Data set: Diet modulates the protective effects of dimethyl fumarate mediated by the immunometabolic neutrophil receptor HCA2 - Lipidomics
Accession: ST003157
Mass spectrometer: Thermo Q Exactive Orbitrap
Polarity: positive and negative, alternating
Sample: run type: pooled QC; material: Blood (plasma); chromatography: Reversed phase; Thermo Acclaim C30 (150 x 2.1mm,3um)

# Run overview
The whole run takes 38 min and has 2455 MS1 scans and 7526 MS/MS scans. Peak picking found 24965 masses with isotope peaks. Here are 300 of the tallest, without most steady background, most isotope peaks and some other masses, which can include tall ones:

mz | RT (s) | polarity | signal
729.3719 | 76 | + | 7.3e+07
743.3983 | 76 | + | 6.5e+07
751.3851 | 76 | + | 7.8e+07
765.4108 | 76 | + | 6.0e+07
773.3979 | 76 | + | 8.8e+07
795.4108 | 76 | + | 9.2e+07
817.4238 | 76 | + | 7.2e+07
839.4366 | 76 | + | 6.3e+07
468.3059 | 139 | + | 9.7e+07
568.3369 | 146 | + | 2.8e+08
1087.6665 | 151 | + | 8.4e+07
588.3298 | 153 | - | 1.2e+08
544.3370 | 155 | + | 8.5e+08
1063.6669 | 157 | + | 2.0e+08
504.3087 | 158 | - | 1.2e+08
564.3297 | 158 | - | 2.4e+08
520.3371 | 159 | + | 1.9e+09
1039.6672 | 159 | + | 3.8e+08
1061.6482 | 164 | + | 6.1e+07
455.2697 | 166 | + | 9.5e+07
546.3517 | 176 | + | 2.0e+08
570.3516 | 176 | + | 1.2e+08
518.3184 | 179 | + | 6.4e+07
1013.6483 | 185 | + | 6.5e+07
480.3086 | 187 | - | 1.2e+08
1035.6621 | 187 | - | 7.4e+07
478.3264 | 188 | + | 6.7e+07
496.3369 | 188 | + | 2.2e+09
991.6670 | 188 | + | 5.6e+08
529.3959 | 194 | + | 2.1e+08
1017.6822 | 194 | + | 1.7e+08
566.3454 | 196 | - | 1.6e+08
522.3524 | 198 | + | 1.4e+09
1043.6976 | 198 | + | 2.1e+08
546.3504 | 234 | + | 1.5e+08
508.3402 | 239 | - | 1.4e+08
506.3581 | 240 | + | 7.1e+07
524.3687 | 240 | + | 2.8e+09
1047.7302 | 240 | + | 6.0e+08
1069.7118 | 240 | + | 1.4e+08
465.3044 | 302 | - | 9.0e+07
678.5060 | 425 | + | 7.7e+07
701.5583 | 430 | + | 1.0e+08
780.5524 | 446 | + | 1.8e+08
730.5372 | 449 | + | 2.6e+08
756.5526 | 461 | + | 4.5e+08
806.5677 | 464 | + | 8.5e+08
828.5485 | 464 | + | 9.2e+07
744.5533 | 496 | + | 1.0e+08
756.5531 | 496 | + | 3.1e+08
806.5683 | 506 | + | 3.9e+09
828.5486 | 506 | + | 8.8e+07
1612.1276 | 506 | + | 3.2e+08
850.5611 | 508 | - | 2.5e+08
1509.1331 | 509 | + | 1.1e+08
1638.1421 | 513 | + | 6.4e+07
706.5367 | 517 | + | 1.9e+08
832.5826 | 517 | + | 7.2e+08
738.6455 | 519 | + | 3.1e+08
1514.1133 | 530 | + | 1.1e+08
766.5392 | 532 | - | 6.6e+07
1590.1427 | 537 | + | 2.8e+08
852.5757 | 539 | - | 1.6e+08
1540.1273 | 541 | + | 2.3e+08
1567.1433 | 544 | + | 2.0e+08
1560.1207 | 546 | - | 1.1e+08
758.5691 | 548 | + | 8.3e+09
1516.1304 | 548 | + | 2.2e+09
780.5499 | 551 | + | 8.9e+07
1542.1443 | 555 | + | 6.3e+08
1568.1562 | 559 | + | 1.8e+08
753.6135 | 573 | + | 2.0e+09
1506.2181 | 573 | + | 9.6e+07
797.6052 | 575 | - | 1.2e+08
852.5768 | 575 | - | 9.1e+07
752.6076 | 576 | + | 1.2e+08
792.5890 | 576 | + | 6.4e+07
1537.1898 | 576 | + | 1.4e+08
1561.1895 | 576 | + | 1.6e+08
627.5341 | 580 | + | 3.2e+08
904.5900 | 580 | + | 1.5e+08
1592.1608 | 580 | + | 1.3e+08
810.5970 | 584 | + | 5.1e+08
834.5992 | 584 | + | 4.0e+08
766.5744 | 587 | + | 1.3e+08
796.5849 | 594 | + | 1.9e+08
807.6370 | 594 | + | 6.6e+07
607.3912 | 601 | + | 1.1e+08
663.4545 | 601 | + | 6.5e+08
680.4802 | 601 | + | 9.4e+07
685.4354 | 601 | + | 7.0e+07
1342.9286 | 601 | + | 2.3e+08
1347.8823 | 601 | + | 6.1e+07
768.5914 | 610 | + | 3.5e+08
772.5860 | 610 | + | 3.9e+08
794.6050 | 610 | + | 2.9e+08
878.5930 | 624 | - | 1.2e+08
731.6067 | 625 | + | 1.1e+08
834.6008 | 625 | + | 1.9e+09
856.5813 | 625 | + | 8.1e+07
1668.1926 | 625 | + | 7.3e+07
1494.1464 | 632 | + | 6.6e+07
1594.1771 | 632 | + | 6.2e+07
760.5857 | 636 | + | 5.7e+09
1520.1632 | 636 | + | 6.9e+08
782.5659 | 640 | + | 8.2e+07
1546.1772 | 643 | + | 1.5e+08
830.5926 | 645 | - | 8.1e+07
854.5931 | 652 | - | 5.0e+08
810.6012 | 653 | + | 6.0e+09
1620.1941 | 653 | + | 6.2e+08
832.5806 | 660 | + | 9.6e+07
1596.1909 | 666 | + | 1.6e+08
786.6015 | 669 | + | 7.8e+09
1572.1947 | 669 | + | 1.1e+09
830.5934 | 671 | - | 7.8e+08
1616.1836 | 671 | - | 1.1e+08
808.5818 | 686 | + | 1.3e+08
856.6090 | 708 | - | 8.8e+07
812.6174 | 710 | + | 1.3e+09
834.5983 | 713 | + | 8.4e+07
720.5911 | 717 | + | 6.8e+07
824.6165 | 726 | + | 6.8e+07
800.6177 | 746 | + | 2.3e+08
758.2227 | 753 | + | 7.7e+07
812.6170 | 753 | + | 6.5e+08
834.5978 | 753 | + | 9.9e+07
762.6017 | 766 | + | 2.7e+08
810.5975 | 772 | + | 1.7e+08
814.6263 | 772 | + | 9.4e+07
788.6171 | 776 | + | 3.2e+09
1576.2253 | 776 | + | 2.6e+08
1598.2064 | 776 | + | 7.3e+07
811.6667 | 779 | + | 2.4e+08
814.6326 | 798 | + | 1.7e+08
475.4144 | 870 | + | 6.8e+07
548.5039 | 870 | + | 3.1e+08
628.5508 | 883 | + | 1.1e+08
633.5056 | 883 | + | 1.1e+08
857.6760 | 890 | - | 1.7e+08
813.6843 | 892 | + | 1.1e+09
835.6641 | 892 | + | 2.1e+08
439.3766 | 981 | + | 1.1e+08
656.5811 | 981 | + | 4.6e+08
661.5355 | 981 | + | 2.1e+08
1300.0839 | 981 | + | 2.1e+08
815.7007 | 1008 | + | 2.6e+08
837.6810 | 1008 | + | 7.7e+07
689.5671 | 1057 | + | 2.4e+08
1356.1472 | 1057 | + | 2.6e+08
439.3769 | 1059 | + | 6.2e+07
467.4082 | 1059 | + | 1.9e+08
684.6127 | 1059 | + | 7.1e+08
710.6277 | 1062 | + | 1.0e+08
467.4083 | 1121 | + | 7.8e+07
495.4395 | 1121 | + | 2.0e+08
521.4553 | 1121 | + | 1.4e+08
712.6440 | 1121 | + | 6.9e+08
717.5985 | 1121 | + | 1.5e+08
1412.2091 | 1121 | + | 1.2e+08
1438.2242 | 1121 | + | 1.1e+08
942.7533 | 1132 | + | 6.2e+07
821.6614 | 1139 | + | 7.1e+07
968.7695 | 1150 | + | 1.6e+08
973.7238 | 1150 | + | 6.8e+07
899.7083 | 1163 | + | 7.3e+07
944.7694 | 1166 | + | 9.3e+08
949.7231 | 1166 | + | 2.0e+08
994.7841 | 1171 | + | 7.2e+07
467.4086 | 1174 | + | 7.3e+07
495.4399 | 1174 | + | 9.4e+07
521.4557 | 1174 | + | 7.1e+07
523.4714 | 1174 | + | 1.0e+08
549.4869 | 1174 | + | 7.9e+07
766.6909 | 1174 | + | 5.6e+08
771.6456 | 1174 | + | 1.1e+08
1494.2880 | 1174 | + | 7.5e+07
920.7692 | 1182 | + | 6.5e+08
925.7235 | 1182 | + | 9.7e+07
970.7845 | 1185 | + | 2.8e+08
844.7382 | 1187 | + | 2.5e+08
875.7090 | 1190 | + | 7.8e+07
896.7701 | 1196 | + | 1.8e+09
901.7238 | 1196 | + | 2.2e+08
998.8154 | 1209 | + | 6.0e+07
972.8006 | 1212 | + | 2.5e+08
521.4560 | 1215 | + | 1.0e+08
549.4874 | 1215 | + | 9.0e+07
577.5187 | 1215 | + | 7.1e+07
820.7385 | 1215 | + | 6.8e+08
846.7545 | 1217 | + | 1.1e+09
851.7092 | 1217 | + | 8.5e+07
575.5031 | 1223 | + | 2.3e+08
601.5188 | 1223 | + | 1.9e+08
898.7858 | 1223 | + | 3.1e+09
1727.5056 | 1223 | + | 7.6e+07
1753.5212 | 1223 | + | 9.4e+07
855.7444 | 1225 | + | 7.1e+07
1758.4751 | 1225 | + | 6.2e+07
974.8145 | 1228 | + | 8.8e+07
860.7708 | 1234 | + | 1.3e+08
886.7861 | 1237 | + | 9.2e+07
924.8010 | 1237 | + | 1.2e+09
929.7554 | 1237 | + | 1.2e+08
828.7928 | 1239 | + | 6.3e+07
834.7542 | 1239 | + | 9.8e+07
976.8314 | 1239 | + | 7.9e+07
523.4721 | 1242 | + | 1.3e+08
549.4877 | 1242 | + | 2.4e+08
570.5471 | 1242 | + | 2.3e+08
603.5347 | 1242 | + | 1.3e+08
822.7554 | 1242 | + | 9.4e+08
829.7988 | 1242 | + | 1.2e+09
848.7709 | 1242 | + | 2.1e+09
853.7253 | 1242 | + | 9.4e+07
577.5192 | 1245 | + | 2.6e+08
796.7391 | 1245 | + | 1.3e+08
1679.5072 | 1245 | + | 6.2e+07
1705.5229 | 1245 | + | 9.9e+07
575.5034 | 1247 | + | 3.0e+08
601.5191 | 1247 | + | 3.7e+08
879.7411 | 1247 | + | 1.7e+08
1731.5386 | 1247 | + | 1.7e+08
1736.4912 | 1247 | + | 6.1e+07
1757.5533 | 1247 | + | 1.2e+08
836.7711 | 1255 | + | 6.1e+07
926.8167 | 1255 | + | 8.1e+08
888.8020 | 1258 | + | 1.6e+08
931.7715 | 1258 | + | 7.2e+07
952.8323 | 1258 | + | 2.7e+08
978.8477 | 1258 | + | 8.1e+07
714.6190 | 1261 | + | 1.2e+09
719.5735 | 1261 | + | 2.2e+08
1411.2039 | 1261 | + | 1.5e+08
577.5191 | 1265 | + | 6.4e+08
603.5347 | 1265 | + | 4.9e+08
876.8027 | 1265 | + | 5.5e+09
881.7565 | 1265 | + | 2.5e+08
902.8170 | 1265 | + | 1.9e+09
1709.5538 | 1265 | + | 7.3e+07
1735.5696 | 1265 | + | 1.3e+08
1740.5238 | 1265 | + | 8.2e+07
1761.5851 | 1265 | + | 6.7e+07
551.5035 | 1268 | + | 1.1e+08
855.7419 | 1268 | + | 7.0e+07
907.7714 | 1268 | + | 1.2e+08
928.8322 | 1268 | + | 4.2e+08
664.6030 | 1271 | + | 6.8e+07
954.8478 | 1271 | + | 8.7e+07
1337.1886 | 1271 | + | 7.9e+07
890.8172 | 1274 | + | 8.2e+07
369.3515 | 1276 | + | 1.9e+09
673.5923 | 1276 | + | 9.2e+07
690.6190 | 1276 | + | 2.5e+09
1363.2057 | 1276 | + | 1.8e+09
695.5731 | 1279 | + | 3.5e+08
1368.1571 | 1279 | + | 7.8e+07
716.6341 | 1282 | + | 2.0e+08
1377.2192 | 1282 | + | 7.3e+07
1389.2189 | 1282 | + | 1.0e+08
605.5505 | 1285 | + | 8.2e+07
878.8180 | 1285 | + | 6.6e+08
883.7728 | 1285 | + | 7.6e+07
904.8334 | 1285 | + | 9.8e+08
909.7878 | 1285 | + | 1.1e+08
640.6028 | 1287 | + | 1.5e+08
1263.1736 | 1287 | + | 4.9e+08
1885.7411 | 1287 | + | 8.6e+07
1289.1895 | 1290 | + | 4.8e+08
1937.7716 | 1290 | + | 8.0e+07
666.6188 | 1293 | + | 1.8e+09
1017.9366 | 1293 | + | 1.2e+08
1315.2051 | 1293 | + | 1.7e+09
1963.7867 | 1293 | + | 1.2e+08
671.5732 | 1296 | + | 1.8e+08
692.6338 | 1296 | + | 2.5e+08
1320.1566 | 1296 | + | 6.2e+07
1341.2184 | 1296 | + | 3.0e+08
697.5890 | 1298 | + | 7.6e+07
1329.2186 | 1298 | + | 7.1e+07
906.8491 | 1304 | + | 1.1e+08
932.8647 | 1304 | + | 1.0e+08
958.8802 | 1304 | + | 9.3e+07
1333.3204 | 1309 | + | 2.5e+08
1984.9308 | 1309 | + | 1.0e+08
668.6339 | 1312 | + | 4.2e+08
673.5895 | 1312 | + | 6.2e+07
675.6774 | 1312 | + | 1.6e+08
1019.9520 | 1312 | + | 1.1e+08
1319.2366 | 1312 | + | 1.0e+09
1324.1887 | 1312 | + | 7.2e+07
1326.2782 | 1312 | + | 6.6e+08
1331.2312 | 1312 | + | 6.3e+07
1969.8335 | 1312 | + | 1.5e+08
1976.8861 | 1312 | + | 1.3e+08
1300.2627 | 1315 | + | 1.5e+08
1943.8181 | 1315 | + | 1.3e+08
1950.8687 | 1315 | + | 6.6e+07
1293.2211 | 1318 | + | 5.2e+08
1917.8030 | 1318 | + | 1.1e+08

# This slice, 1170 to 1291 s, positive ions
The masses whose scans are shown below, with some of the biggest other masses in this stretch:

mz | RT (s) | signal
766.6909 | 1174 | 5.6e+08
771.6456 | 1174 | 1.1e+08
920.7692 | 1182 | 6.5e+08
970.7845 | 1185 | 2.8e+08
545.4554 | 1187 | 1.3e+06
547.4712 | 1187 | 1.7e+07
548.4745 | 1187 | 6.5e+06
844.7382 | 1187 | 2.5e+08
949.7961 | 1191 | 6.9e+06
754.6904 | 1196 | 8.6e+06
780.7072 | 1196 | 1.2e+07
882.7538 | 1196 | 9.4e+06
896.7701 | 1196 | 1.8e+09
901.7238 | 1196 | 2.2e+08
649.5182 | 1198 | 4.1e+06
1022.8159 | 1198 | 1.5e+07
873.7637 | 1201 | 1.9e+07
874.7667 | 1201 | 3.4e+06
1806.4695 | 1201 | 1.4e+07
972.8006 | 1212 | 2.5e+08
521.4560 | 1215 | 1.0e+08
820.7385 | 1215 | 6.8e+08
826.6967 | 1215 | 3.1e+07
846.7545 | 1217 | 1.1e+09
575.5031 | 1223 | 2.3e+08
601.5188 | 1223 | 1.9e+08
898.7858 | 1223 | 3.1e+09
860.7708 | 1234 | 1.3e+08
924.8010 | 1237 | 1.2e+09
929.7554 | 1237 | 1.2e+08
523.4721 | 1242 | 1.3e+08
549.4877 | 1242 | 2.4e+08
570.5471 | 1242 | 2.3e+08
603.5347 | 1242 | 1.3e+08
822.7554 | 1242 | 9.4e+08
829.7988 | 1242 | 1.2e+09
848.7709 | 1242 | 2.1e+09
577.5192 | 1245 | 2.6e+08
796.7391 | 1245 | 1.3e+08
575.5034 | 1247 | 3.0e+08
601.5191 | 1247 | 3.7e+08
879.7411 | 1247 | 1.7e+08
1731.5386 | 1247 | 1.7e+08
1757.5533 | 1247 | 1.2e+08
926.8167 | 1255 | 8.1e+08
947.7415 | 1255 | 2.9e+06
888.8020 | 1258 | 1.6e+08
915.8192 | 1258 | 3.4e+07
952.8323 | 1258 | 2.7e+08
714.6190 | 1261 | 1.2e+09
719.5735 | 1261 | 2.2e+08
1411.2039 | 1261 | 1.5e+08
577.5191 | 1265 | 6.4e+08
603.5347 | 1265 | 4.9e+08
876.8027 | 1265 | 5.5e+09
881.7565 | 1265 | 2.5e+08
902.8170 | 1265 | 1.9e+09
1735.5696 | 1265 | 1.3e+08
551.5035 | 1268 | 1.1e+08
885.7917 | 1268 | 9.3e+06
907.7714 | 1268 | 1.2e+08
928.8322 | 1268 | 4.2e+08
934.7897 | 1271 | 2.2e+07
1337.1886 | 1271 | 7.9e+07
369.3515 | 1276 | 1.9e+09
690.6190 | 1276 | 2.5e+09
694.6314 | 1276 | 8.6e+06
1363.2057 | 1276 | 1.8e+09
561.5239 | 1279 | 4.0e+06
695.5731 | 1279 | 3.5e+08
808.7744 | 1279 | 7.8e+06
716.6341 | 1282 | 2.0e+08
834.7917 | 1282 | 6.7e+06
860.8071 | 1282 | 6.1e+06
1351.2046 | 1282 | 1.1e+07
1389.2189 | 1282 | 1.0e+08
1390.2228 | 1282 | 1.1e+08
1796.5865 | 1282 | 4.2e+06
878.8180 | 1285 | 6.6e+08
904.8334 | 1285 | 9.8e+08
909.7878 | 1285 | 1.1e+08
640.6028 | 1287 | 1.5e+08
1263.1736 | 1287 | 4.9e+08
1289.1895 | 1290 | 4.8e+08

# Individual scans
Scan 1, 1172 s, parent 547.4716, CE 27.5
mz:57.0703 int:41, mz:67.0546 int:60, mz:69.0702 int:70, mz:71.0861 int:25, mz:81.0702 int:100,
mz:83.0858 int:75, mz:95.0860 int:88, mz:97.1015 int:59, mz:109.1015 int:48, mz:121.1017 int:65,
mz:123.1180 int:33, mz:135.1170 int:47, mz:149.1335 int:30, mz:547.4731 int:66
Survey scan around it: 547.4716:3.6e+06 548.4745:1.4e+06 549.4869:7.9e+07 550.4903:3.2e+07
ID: Ion C35H63O4+, likely [M+H-H2O]+ of C35H64O5; structure open. Estimated probability 0.94.
Peak assignments: m/z 57.0703 C4H9+; m/z 67.0546 C5H7+; m/z 69.0702 C5H9+; m/z 71.0861 C5H11+; m/z 81.0702 C6H9+; m/z 83.0858 C6H11+; m/z 95.0860 C7H11+; m/z 97.1015 C7H13+; m/z 109.1015 C8H13+; m/z 121.1017 C9H13+; m/z 123.1180 C9H15+; m/z 135.1170 C10H15+; m/z 149.1335 C11H17+; m/z 547.4731 precursor

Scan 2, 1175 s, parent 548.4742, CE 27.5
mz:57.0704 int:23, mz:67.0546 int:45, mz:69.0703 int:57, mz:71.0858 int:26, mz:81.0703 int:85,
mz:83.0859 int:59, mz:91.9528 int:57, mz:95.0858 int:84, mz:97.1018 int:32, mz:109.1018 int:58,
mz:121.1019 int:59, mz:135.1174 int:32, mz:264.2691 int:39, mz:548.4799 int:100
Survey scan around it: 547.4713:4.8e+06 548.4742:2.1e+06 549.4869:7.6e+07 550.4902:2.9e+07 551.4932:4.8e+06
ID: Tentative composition C35H63O4+.

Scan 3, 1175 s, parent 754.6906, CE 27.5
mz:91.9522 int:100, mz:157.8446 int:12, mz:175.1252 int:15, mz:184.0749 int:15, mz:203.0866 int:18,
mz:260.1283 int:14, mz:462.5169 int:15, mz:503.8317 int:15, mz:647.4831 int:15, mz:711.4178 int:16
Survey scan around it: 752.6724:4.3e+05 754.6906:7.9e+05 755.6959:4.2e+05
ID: Ion formula C46H92NO6+; adduct and structure open. This scan alone may not settle the call. Some main peaks are unassigned, so the spectrum may be mixed.

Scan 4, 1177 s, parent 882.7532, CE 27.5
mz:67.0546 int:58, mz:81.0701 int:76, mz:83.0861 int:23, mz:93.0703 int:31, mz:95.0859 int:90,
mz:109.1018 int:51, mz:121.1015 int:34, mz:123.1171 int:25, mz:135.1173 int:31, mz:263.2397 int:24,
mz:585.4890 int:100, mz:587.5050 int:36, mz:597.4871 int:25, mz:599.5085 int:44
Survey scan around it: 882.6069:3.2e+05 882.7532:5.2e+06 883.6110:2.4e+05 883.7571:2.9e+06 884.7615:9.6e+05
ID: Lipid: TG 53:6 (C56H96O6, [M+NH4]+).
Peak assignments: m/z 67.0546 C5H7+; m/z 81.0701 C6H9+; m/z 83.0861 C6H11+; m/z 93.0703 C7H9+; m/z 95.0859 C7H11+; m/z 109.1018 C8H13+; m/z 121.1015 C9H13+; m/z 123.1171 C9H15+; m/z 135.1173 C10H15+; m/z 263.2397 C18H31O+; m/z 585.4890 C38H65O4+; m/z 587.5050 C38H67O4+; m/z 597.4871 C39H65O4+; m/z 599.5085 C39H67O4+

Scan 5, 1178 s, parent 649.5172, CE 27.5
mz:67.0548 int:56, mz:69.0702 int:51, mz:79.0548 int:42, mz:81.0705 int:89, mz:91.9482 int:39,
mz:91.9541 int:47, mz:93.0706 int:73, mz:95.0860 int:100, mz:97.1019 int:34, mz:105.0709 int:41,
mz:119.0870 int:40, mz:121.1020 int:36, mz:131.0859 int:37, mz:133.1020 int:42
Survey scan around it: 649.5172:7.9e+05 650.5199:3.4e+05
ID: Ion C43H69O4+, likely [M+H-H2O]+ of C43H70O5; structure open. Estimated probability 0.81.
Peak assignments: m/z 67.0548 C5H7+; m/z 69.0702 C5H9+; m/z 79.0548 C6H7+; m/z 81.0705 C6H9+; m/z 93.0706 C7H9+; m/z 95.0860 C7H11+; m/z 97.1019 C7H13+; m/z 105.0709 C8H9+; m/z 119.0870 C9H11+; m/z 121.1020 C9H13+; m/z 131.0859 C10H11+; m/z 133.1020 C10H13+

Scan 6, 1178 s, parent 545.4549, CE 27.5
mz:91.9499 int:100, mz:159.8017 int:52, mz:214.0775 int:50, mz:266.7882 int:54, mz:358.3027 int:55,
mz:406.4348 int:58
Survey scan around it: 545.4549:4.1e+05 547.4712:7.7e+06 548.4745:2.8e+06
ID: Ion formula C33H62NaO4+; adduct and structure open. This ion alone may not settle the call. Some main peaks are unassigned, so the spectrum may be mixed.

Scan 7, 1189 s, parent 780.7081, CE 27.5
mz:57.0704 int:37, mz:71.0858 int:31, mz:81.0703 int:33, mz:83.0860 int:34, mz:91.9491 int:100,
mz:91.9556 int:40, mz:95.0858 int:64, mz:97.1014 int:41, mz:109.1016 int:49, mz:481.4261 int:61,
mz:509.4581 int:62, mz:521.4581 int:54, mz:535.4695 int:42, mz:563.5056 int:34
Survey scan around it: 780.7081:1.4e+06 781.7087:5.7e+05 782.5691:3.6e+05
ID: Lipid: TG 45:1 (C48H90O6, [M+NH4]+).
Peak assignments: m/z 57.0704 C4H9+; m/z 71.0858 C5H11+; m/z 81.0703 C6H9+; m/z 83.0860 C6H11+; m/z 95.0858 C7H11+; m/z 97.1014 C7H13+; m/z 109.1016 C8H13+; m/z 481.4261 C30H57O4+; m/z 509.4581 C32H61O4+; m/z 521.4581 C33H61O4+; m/z 563.5056 C36H67O4+

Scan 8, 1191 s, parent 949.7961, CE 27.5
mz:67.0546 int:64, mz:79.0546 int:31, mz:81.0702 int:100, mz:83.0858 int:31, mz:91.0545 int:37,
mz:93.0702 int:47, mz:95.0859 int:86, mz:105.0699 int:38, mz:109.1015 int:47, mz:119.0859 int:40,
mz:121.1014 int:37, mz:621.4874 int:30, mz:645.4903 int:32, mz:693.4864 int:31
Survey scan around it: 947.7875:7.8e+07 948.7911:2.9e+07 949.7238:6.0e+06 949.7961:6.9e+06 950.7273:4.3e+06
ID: Ion formula C60H105N2O6+; adduct and structure open. This ion alone may not settle the call. Estimated probability 0.95.
Peak assignments: m/z 67.0546 C5H7+; m/z 79.0546 C6H7+; m/z 81.0702 C6H9+; m/z 83.0858 C6H11+; m/z 91.0545 C7H7+; m/z 93.0702 C7H9+; m/z 95.0859 C7H11+; m/z 105.0699 C8H9+; m/z 109.1015 C8H13+; m/z 119.0859 C9H11+; m/z 121.1014 C9H13+; m/z 645.4903 C38H65N2O6+

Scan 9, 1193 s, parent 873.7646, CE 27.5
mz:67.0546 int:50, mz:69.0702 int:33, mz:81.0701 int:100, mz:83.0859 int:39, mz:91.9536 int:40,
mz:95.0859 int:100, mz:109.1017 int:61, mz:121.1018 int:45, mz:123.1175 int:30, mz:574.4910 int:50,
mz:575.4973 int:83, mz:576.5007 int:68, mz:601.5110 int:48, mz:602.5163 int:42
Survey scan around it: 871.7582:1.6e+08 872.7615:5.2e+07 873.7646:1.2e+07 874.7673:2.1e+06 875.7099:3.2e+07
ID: Ion formula C54H101N2O6+; adduct and structure open. This ion alone may not settle the call. Estimated probability 0.98.
Peak assignments: m/z 67.0546 C5H7+; m/z 69.0702 C5H9+; m/z 81.0701 C6H9+; m/z 83.0859 C6H11+; m/z 95.0859 C7H11+; m/z 109.1017 C8H13+; m/z 121.1018 C9H13+; m/z 123.1175 C9H15+; m/z 575.4973 C32H67N2O6+; m/z 576.5007 C36H66NO4+; m/z 601.5110 C38H67NO4+•; m/z 602.5163 C38H68NO4+

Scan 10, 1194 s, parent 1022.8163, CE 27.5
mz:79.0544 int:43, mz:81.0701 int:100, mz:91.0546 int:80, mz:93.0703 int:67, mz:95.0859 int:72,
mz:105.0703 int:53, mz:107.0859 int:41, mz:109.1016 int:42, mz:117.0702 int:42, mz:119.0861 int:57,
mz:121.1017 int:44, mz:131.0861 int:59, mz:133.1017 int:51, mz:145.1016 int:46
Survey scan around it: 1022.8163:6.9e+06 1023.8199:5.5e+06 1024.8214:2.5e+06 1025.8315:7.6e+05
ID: Tentative composition C67H108NO6+.
Peak assignments: m/z 79.0544 C6H7+; m/z 81.0701 C6H9+; m/z 91.0546 C7H7+; m/z 93.0703 C7H9+; m/z 95.0859 C7H11+; m/z 105.0703 C8H9+; m/z 107.0859 C8H11+; m/z 109.1016 C8H13+; m/z 117.0702 C9H9+; m/z 119.0861 C9H11+; m/z 121.1017 C9H13+; m/z 131.0861 C10H11+; m/z 133.1017 C10H13+; m/z 145.1016 C11H13+

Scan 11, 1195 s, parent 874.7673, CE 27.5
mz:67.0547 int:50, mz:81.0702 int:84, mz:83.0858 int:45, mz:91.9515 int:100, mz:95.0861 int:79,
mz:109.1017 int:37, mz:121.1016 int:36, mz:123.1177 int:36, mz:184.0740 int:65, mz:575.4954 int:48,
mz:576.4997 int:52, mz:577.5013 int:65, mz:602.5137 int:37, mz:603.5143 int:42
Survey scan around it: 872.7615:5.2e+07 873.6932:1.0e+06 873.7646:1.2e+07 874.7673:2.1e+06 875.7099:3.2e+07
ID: Level 3: PC O-43:0 | C51H104NO7P | [M+H]+.
Peak assignments: m/z 67.0547 C5H7+; m/z 81.0702 C6H9+; m/z 83.0858 C6H11+; m/z 95.0861 C7H11+; m/z 109.1017 C8H13+; m/z 121.1016 C9H13+; m/z 123.1177 C9H15+; m/z 184.0740 C5H15NO4P+; m/z 577.5013 C33H70O5P+; m/z 603.5143 C35H72O5P+

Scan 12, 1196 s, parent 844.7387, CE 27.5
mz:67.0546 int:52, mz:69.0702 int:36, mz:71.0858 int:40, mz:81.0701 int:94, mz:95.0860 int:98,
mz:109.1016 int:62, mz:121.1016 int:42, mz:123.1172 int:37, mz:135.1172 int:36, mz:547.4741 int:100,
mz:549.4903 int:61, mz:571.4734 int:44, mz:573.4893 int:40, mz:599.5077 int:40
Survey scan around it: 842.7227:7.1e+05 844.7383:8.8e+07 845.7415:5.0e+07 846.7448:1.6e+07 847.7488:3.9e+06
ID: triacylglycerol; TG 50:4; C53H94O6; [M+NH4]+. Only the total of carbons and double bonds is known.
Peak assignments: m/z 67.0546 C5H7+; m/z 69.0702 C5H9+; m/z 71.0858 C5H11+; m/z 81.0701 C6H9+; m/z 95.0860 C7H11+; m/z 109.1016 C8H13+; m/z 121.1016 C9H13+; m/z 123.1172 C9H15+; m/z 135.1172 C10H15+; m/z 547.4741 C35H63O4+; m/z 549.4903 C35H65O4+; m/z 571.4734 C37H63O4+; m/z 573.4893 C37H65O4+; m/z 599.5077 C39H67O4+

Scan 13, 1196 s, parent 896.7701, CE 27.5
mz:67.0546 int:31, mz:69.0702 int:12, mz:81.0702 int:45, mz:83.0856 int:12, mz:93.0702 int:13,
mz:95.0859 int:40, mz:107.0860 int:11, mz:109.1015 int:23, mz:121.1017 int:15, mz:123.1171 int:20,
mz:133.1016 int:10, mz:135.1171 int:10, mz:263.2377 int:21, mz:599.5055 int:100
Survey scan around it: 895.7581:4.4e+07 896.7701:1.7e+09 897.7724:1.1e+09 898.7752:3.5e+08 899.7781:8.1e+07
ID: Lipid: TG 54:6 (C57H98O6, [M+NH4]+).
Peak assignments: m/z 67.0546 C5H7+; m/z 69.0702 C5H9+; m/z 81.0702 C6H9+; m/z 83.0856 C6H11+; m/z 93.0702 C7H9+; m/z 95.0859 C7H11+; m/z 107.0860 C8H11+; m/z 109.1015 C8H13+; m/z 121.1017 C9H13+; m/z 123.1171 C9H15+; m/z 133.1016 C10H13+; m/z 135.1171 C10H15+; m/z 263.2377 C18H31O+; m/z 599.5055 C39H67O4+

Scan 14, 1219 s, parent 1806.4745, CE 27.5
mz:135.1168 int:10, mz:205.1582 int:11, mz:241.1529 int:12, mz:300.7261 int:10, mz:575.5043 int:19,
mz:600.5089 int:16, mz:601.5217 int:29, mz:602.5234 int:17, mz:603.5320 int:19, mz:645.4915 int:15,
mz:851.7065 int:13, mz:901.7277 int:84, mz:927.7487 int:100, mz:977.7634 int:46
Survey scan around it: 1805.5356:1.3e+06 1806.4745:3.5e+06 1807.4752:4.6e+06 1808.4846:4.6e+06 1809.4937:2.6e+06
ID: Tentative composition C118H197O12+. This ion alone may not settle the call. Some main peaks are unassigned, so the spectrum may be mixed.

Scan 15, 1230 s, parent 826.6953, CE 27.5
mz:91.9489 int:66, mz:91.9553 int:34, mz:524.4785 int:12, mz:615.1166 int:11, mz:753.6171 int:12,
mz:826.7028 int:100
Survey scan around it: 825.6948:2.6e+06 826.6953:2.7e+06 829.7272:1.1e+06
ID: Tentative composition C51H94NaO6+. What was isolated is the M+1 isotope of that ion.

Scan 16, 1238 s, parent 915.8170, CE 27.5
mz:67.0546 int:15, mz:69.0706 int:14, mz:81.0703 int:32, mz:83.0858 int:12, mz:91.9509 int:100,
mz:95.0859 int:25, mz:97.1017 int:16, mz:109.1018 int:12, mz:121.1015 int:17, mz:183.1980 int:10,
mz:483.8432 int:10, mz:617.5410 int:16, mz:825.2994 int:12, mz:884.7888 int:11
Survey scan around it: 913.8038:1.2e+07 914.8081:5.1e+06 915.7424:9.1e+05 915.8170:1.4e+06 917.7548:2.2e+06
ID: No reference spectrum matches. No confident formula. By mass alone: 121.1015 C9H13+, 109.1018 C8H13+, 97.1017 C7H13+, 95.0859 C7H11+, 83.0858 C6H11+, 81.0703 C6H9+, 69.0706 C5H9+, 67.0546 C5H7+.

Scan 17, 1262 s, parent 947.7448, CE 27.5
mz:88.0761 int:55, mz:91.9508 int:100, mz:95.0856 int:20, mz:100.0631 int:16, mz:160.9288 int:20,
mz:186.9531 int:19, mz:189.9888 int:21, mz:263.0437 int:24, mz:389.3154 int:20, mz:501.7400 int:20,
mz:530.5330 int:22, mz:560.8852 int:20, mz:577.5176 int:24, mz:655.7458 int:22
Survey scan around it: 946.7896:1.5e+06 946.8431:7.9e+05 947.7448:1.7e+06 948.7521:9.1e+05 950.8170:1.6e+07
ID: Tentative composition C59H104KO6+. This ion alone may not settle the call. Some main peaks are unassigned, so the spectrum may be mixed.

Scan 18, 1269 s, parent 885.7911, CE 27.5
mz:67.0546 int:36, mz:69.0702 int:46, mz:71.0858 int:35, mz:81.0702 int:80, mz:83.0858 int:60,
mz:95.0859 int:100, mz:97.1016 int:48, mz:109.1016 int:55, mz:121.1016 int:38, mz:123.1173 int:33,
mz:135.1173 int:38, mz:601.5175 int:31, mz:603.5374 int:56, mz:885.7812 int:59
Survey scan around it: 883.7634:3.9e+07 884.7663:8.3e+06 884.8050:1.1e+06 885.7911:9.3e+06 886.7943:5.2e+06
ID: [M+H]+ of C57H104O6. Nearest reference: TG 54:3; the fit is partial. Only the total of carbons and double bonds is known.
Peak assignments: m/z 67.0546 C5H7+; m/z 69.0702 C5H9+; m/z 81.0702 C6H9+; m/z 83.0858 C6H11+; m/z 95.0859 C7H11+; m/z 97.1016 C7H13+; m/z 109.1016 C8H13+; m/z 121.1016 C9H13+; m/z 123.1173 C9H15+; m/z 135.1173 C10H15+; m/z 603.5374 C39H71O4+

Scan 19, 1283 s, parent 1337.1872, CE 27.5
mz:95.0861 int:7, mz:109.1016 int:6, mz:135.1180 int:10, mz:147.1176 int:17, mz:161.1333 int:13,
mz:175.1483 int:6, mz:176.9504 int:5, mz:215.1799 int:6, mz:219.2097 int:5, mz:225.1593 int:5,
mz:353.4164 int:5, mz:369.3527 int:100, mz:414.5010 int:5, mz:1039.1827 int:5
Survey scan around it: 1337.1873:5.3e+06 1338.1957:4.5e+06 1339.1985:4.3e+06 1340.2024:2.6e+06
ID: Tentative composition C90H155NNaO4+. This ion alone may not settle the call. Estimated probability 0.63.
Peak assignments: m/z 95.0861 C7H11+; m/z 109.1016 C8H13+; m/z 135.1180 C10H15+; m/z 147.1176 C11H15+; m/z 161.1333 C12H17+; m/z 175.1483 C13H19+; m/z 215.1799 C16H23+; m/z 353.4164 C25H53+

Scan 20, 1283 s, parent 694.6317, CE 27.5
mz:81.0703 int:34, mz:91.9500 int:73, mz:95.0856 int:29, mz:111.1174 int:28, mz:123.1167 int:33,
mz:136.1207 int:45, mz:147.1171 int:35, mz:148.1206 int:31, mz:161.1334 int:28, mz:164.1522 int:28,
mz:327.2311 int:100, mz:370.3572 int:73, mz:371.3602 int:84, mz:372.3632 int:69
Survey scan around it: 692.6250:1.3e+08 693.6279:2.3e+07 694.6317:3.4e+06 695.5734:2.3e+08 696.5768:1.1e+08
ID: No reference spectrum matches. No confident formula. By mass alone: 161.1334 C12H17+, 147.1171 C11H15+, 123.1167 C9H15+, 111.1174 C8H15+, 95.0856 C7H11+, 81.0703 C6H9+.

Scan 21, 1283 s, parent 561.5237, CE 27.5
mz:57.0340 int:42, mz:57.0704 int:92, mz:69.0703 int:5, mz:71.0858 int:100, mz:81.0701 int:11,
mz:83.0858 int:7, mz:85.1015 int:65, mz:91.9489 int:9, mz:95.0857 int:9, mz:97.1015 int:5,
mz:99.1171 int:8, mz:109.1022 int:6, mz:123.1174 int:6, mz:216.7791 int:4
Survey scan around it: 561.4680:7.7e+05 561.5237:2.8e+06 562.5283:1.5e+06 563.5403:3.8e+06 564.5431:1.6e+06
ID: Tentative composition C37H69O3+. This ion alone may not settle the call. Estimated probability 0.83.
Peak assignments: m/z 57.0340 C3H5O+; m/z 57.0704 C4H9+; m/z 69.0703 C5H9+; m/z 71.0858 C5H11+; m/z 81.0701 C6H9+; m/z 83.0858 C6H11+; m/z 85.1015 C6H13+; m/z 95.0857 C7H11+; m/z 97.1015 C7H13+; m/z 99.1171 C7H15+; m/z 109.1022 C8H13+; m/z 123.1174 C9H15+

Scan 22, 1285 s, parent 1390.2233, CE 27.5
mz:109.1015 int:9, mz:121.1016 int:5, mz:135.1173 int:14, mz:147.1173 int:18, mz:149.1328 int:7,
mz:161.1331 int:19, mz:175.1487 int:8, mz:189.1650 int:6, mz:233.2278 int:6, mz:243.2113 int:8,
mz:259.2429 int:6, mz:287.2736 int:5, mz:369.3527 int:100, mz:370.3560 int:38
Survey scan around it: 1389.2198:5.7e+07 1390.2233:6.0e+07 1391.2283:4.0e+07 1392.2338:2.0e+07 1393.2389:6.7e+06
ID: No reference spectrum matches. No confident formula. By mass alone: 161.1331 C12H17+, 149.1328 C11H17+, 147.1173 C11H15+, 135.1173 C10H15+, 121.1016 C9H13+, 109.1015 C8H13+.

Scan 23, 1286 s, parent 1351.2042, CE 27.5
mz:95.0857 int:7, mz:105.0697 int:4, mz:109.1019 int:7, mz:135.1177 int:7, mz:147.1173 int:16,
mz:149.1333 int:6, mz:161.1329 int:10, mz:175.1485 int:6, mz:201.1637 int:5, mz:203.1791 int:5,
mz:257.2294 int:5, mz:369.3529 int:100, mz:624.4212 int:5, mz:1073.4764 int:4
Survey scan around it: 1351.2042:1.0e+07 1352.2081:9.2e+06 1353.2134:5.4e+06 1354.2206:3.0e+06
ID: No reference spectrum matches. No confident formula. By mass alone: 161.1329 C12H17+, 149.1333 C11H17+, 147.1173 C11H15+, 135.1177 C10H15+, 109.1019 C8H13+, 95.0857 C7H11+.

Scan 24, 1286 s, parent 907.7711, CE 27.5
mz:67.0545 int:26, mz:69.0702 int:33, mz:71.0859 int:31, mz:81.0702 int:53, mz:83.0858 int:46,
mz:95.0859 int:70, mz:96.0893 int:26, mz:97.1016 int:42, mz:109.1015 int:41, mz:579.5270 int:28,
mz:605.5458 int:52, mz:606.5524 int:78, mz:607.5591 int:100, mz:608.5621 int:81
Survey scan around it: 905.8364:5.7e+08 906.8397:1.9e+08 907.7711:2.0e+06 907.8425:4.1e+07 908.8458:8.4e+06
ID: This mass peaks at the same time as that of scan 18, and together they fit one molecule, C57H104O6, as [M+H]+ there and [M+Na]+ here. That would make the ion C57H104NaO6+.
Peak assignments: m/z 67.0545 C5H7+; m/z 69.0702 C5H9+; m/z 71.0859 C5H11+; m/z 81.0702 C6H9+; m/z 83.0858 C6H11+; m/z 95.0859 C7H11+; m/z 97.1016 C7H13+; m/z 109.1015 C8H13+; m/z 605.5458 C37H74NaO4+

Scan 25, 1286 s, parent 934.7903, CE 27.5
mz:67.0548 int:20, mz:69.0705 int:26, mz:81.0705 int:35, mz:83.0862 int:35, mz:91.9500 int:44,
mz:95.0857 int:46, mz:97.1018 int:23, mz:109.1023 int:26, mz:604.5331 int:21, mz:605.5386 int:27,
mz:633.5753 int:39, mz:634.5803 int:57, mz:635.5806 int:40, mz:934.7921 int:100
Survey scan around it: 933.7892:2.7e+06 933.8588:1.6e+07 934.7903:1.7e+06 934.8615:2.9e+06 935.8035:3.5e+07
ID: Tentative composition C59H106NaO6+. What was isolated is the M+1 isotope of that ion. Estimated probability 0.69. The spectrum may be mixed.

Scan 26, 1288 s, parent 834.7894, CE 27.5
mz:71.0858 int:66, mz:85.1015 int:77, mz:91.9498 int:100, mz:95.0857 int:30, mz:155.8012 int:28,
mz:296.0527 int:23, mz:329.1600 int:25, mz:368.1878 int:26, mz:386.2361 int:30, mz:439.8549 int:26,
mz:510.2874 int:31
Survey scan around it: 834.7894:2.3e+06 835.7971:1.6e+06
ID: Tentative composition C53H104NO5+. This scan alone may not settle the call.

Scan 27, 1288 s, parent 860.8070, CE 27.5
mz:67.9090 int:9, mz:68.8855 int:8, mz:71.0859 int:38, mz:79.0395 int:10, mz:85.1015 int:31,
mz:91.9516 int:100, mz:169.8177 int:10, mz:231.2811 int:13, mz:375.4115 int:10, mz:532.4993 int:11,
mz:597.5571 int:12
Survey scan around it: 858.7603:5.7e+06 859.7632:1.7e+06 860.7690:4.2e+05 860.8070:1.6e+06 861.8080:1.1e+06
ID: Tentative composition C55H106NO5+. This scan alone may not settle the call. Some main peaks are unassigned, so the spectrum may be mixed.

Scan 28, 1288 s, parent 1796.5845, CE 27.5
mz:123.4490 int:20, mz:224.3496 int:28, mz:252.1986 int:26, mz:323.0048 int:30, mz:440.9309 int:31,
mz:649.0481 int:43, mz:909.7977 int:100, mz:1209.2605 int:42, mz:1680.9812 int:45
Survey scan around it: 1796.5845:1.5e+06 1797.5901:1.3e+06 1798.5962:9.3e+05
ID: Ion formula C114H212NaO12+; adduct and structure open. This ion alone may not settle the call. Some main peaks are unassigned, so the spectrum may be mixed.

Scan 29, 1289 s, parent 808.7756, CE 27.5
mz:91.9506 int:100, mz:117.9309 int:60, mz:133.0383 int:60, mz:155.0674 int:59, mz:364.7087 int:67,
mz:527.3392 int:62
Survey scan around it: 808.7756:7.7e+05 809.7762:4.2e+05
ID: Tentative composition C51H102NO5+. This scan alone may not settle the call. Some main peaks are unassigned, so the spectrum may be mixed.

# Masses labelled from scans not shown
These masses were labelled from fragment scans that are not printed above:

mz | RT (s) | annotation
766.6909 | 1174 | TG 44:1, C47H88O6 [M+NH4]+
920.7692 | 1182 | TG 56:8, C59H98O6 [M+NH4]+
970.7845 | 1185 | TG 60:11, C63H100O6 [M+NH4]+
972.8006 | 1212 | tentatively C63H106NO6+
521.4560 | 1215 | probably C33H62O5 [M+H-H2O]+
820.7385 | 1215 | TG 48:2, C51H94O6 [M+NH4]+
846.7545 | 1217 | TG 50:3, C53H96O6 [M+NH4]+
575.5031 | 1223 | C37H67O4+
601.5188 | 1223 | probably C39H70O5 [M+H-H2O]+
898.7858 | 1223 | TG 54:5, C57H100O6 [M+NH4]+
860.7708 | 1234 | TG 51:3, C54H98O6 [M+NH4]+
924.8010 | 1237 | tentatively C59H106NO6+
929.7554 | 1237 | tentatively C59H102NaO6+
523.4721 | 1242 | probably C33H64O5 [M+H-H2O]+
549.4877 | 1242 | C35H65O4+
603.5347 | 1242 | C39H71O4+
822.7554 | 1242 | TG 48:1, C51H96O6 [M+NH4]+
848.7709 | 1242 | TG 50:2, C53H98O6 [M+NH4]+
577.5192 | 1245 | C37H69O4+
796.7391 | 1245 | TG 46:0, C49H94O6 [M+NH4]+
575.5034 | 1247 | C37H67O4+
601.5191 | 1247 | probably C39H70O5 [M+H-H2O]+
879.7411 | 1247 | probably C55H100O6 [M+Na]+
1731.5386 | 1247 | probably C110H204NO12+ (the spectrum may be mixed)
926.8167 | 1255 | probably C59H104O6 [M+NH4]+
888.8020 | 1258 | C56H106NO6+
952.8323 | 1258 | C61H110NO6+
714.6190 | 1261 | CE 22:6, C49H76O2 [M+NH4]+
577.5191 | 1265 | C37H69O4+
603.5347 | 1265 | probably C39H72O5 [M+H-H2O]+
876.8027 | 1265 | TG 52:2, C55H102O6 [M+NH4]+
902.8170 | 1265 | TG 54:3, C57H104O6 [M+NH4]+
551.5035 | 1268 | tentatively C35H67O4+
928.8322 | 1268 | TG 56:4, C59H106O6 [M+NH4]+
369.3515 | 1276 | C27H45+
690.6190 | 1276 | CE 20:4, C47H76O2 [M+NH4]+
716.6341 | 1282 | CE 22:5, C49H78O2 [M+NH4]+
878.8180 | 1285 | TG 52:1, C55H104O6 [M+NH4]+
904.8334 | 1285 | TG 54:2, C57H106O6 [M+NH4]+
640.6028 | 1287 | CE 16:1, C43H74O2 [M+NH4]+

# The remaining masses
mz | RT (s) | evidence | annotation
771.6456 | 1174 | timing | probably [M+Na]+ of the molecule that gives 766.6909 (TG 44:1)
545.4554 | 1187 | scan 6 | probably C33H62NaO4+ (the spectrum may be mixed)
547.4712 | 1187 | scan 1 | probably C35H64O5 [M+H-H2O]+
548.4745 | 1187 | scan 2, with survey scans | probably an isotope peak of 547.4712
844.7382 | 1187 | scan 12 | TG 50:4, C53H94O6 [M+NH4]+
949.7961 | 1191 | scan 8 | probably C60H105N2O6+
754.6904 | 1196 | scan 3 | probably C46H92NO6+ (the spectrum may be mixed)
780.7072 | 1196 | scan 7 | TG 45:1, C48H90O6 [M+NH4]+
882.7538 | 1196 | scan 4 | TG 53:6, C56H96O6 [M+NH4]+
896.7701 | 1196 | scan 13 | TG 54:6, C57H98O6 [M+NH4]+
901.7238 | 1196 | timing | probably [M+Na]+ of the molecule that gives 896.7701 (TG 54:6)
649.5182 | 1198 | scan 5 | probably C43H70O5 [M+H-H2O]+
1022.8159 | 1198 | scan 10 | tentatively C67H108NO6+
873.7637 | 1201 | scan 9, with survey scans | probably an isotope peak of 870.7543, and not the ion that its scan alone suggests
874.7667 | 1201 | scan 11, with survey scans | probably an isotope peak of 870.7543, and not the ion that its scan alone suggests
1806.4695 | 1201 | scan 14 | tentatively C118H197O12+ (the spectrum may be mixed)
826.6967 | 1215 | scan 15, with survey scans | probably an isotope peak of 825.6934
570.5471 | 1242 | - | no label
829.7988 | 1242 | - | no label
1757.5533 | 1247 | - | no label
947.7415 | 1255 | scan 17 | tentatively C59H104KO6+ (the spectrum may be mixed)
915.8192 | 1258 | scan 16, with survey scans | probably an isotope peak of 914.8166
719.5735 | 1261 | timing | probably [M+Na]+ of the molecule that gives 714.6190 (CE 22:6)
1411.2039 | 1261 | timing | probably [2M+NH4]+ of the molecule that gives 714.6190 (CE 22:6)
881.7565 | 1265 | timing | probably [M+Na]+ of the molecule that gives 876.8027 (TG 52:2)
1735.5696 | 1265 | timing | probably [2M+NH4]+ of the molecule that gives 876.8027 (TG 52:2)
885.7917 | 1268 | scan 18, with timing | probably [M+H]+ of the molecule that gives 902.8170 (TG 54:3)
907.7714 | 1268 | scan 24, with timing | probably [M+Na]+ of the molecule that gives 902.8170 (TG 54:3)
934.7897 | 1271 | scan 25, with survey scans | probably an isotope peak of 933.7872
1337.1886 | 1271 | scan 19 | tentatively C90H155NNaO4+
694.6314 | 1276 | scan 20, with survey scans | probably an isotope peak of 690.6190
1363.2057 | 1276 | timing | probably [2M+NH4]+ of the molecule that gives 690.6190 (CE 20:4)
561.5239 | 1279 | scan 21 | tentatively C37H69O3+
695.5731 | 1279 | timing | probably [M+Na]+ of the molecule that gives 690.6190 (CE 20:4)
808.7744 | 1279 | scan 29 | tentatively C51H102NO5+ (the spectrum may be mixed)
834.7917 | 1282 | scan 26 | tentatively C53H104NO5+
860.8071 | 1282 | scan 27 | tentatively C55H106NO5+ (the spectrum may be mixed)
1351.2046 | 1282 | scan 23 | no label
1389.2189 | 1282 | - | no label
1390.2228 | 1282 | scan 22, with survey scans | probably an isotope peak of 1389.2189
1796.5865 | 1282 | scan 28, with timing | probably [2M+Na]+ of the molecule that gives 904.8334 (TG 54:2)
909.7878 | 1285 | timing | probably [M+Na]+ of the molecule that gives 904.8334 (TG 54:2)
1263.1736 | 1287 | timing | probably [2M+NH4]+ of the molecule that gives 640.6028 (CE 16:1)
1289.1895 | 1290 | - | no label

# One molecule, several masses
- At 1174 s, 2 masses probably come from one molecule, TG 44:1 (C47H88O6): 766.6909 [M+NH4]+ and 771.6456 [M+Na]+.
- At 1196 s, 2 masses probably come from one molecule, TG 54:6 (C57H98O6): 896.7701 [M+NH4]+ and 901.7238 [M+Na]+.
- At 1261 s, 3 masses probably come from one molecule, CE 22:6 (C49H76O2): 714.6190 [M+NH4]+, 719.5735 [M+Na]+ and 1411.2039 [2M+NH4]+.
- At 1265 s, 3 masses probably come from one molecule, TG 52:2 (C55H102O6): 876.8027 [M+NH4]+, 881.7565 [M+Na]+ and 1735.5696 [2M+NH4]+.
- At 1265 s, 3 masses probably come from one molecule, TG 54:3 (C57H104O6): 902.8170 [M+NH4]+, 885.7917 [M+H]+ and 907.7714 [M+Na]+.
- At 1276 s, 3 masses probably come from one molecule, CE 20:4 (C47H76O2): 690.6190 [M+NH4]+, 695.5731 [M+Na]+ and 1363.2057 [2M+NH4]+.
- At 1285 s, 3 masses probably come from one molecule, TG 54:2 (C57H106O6): 904.8334 [M+NH4]+, 909.7878 [M+Na]+ and 1796.5865 [2M+Na]+.
- At 1287 s, 2 masses probably come from one molecule, CE 16:1 (C43H74O2): 640.6028 [M+NH4]+ and 1263.1736 [2M+NH4]+.